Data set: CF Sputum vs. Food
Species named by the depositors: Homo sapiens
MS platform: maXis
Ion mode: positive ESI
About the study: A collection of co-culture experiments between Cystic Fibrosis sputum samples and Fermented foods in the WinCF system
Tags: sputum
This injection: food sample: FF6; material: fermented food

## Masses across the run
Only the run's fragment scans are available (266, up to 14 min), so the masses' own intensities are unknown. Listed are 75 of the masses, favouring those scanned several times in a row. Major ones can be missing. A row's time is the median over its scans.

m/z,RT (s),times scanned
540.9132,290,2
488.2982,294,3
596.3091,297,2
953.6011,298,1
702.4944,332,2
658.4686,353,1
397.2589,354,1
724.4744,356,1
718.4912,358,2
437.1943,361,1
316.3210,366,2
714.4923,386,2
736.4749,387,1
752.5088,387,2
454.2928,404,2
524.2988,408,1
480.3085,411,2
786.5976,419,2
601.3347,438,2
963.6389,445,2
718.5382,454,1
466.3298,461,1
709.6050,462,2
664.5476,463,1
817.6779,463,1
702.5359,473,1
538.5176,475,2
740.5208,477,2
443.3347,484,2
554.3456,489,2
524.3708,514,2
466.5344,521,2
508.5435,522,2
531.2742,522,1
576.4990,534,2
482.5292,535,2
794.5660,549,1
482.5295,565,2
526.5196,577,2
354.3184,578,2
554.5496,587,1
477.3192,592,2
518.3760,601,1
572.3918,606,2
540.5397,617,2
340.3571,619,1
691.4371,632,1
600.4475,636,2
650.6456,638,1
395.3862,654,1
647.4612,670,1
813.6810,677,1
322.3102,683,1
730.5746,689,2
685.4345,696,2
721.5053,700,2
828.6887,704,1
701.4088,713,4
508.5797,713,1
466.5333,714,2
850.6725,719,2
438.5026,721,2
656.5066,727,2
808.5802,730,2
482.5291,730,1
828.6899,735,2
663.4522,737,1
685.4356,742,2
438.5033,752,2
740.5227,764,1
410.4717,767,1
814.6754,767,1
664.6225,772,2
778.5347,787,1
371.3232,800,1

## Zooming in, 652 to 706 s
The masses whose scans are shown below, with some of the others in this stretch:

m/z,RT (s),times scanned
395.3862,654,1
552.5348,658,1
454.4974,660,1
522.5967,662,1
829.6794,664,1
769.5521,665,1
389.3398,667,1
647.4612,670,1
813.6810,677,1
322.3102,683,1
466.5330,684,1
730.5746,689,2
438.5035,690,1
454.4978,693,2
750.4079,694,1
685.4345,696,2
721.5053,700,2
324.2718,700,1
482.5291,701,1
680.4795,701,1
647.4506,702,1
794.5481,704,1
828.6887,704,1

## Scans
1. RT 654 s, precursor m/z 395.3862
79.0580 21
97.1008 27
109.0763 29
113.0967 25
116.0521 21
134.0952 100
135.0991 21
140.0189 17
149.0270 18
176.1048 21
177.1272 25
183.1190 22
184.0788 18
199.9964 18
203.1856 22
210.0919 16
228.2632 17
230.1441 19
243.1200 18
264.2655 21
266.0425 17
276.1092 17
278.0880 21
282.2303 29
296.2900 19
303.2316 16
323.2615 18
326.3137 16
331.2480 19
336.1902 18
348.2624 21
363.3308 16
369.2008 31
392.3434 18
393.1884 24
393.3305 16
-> Fragments with one fitting formula: 113.0967 C7H13O+, 109.0763 C6H9N2+, 97.1008 C7H13+.

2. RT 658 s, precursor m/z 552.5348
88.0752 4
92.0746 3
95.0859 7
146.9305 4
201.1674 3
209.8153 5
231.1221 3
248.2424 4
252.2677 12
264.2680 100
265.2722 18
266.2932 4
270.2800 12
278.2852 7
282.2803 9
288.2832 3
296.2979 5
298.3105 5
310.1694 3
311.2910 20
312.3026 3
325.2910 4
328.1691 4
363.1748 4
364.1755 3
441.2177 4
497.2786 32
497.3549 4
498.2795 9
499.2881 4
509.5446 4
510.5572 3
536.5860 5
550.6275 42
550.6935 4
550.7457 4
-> [M+H]+ of Cer 18:1;O2/17:0, C35H69NO3 (rule-based lipid annotation). Double-bond positions are not determined.
Fragment ions: 298.3105 C19H40NO+; 282.2803 C18H36NO+; 278.2852 C19H36N+; 270.2800 C17H36NO+; 264.2680 C18H34N+; 252.2677 C17H34N+; 95.0859 C7H11+

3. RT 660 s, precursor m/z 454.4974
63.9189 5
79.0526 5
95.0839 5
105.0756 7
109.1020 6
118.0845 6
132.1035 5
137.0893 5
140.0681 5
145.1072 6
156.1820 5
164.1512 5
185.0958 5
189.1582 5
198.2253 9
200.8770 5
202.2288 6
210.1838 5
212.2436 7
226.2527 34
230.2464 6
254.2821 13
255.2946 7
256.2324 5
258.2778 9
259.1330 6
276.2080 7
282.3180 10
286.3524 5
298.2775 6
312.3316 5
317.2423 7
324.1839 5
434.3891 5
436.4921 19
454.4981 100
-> Composition C30H64NO+; not identified further. This scan alone may not settle the call.

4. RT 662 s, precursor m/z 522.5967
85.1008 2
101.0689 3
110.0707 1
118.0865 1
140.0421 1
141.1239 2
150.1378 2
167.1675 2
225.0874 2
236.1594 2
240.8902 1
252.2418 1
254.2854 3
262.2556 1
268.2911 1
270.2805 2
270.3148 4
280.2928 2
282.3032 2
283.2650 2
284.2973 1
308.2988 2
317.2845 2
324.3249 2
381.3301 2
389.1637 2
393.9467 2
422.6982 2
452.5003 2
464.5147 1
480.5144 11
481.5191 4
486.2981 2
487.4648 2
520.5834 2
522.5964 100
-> Best ion formula, uncertain: C36H76N+.

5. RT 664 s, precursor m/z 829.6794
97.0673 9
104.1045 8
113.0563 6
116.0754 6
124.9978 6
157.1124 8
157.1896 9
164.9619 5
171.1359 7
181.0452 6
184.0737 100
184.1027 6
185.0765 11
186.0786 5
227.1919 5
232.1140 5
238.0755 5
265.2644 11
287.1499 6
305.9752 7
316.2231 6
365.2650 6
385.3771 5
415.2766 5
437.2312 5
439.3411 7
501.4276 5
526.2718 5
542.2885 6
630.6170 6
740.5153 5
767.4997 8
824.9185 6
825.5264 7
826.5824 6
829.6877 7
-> Best ion formula, uncertain: C47H94N2O7P+. (p = 0.79).
Fragment ions: 829.6877 C47H94N2O7P+ precursor; 630.6170 C42H80NO2+; 265.2644 C17H33N2+; 124.9978 C4HN2O3+

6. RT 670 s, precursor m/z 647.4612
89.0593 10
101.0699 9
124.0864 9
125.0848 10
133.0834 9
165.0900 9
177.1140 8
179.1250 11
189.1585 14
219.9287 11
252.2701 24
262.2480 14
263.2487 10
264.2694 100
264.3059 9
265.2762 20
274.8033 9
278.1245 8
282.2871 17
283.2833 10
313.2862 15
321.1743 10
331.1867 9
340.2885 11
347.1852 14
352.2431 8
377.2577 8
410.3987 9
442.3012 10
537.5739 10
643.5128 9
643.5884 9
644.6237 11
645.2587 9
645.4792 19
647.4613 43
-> Fragments with one fitting formula: 124.0864 C6H10N3+, 89.0593 C4H9O2+.

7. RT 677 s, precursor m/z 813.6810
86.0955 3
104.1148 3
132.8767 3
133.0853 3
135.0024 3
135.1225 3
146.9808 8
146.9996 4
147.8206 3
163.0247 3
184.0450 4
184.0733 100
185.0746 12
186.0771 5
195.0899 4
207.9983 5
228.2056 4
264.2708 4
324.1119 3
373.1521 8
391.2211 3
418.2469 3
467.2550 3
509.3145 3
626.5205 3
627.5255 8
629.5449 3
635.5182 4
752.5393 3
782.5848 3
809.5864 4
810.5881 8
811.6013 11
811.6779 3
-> Probably SM 42:2;O2, C47H93N2O6P, as [M+H]+. This scan alone may not settle the call. (p = 0.73).
Fragment ions: 627.5255 C36H72N2O4P+

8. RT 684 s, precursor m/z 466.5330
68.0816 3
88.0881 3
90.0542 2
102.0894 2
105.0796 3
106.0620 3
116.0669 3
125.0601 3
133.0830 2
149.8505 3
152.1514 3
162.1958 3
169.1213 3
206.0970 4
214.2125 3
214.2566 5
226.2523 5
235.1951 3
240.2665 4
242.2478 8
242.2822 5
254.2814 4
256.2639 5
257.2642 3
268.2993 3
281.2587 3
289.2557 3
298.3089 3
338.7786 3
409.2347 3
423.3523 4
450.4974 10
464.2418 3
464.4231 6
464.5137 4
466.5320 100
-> Fragments with one fitting formula: 125.0601 C7H9O2+.

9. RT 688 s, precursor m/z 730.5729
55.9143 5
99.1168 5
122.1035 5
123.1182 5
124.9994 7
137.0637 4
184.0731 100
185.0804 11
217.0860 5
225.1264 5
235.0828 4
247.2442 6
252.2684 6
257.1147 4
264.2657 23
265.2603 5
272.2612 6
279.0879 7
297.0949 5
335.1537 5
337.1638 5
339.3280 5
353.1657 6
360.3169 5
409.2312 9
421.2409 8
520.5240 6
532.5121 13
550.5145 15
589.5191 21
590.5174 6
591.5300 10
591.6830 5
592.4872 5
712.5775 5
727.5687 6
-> Best ion formula, uncertain: C41H81NO7P+. (p = 0.78).
Fragment ions: 590.5174 C37H68NO4+; 589.5191 C38H69O4+; 532.5121 C35H66NO2+; 339.3280 C22H43O2+; 257.1147 C9H22O6P+; 252.2684 C17H34N+; 225.1264 C9H22O4P+; 217.0860 C13H13O3+; 185.0804 C9H13O4+; 124.9994 C2H6O4P+; 99.1168 C7H15+

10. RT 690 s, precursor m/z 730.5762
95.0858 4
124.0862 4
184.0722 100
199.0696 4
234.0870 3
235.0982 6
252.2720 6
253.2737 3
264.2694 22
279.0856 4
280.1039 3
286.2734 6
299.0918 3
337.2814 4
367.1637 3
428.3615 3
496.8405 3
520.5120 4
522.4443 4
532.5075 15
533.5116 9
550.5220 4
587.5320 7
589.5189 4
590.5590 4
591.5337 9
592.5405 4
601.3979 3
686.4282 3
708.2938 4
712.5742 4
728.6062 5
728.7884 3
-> Best ion formula, uncertain: C41H81NO7P+.

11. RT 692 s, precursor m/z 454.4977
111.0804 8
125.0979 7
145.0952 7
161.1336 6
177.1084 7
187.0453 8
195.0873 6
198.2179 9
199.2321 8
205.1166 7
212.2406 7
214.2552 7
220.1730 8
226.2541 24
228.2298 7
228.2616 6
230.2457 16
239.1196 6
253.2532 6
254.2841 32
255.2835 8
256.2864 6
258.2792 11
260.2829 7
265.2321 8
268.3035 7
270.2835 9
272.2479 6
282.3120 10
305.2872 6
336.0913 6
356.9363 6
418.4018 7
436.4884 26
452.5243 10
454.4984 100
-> Best ion formula, uncertain: C30H64NO+.

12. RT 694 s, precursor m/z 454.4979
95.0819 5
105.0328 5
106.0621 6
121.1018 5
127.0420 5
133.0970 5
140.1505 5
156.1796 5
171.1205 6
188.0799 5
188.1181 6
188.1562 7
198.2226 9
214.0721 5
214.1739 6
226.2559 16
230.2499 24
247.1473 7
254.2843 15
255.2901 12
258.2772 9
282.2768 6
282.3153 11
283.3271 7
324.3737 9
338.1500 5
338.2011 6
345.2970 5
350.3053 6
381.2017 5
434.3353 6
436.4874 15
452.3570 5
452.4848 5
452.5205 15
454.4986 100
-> Best ion formula, uncertain: C30H64NO+. This scan alone may not settle the call.

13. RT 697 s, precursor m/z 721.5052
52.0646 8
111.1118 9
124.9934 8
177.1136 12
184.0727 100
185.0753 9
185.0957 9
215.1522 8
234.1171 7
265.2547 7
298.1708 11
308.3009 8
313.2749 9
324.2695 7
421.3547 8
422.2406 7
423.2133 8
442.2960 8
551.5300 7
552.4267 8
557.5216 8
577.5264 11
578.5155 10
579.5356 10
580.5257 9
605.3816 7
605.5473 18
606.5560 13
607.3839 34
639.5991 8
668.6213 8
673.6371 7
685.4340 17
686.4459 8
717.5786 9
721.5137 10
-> Best ion formula, uncertain: C44H70N2O4P+. Another ion of the same compound would help confirm this. (p = 0.69).
Fragment ions: 721.5137 C44H70N2O4P+ precursor; 551.5300 C38H67N2+; 421.3547 C22H50N2O3P+; 324.2695 C23H34N+; 185.0957 C13H13O+

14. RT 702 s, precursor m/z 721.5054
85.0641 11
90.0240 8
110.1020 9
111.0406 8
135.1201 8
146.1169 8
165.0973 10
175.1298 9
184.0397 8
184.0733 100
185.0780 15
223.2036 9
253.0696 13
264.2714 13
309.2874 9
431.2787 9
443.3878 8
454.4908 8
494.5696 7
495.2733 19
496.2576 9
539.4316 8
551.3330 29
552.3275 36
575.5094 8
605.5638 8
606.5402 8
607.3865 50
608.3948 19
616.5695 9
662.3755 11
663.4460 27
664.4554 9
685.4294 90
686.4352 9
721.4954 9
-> Best ion formula, uncertain: C44H70N2O4P+. Another ion of the same compound would help confirm this.

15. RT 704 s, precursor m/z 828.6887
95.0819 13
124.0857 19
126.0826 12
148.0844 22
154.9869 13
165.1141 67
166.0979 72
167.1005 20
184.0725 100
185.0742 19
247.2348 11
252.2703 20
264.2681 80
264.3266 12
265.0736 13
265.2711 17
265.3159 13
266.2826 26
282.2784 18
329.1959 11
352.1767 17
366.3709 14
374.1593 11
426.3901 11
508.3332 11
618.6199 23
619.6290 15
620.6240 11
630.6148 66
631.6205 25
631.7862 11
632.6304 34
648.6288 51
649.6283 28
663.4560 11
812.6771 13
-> [M+H]+ of PC O-40:2, C48H94NO7P (rule-based lipid annotation).
Fragment ions: 649.6283 C46H81O+; 648.6288 C42H82NO3+; 618.6199 C41H80NO2+; 282.2784 C18H36NO+; 264.2681 C18H34N+

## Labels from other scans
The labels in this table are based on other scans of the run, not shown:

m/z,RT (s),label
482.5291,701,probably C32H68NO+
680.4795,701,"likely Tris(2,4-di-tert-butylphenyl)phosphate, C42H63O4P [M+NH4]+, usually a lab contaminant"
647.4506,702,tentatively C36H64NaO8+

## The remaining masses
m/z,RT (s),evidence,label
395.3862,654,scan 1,unknown
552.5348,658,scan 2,"Cer 18:1;O2/17:0, C35H69NO3 [M+H]+"
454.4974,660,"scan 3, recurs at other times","probably C30H64NO+ (perhaps background, or a peak's tail)"
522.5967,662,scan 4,tentatively C36H76N+
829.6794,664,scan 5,tentatively C47H94N2O7P+
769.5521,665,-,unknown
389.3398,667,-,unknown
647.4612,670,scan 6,unknown
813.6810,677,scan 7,"likely SM 42:2;O2, C47H93N2O6P [M+H]+"
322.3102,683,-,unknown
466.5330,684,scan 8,unknown
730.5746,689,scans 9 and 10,tentatively C41H81NO7P+
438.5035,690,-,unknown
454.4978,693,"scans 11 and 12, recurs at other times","tentatively C30H64NO+ (perhaps background, or a peak's tail)"
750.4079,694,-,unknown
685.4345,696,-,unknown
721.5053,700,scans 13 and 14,tentatively C44H70N2O4P+
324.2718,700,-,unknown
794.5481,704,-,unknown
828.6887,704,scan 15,"PC O-40:2, C48H94NO7P [M+H]+"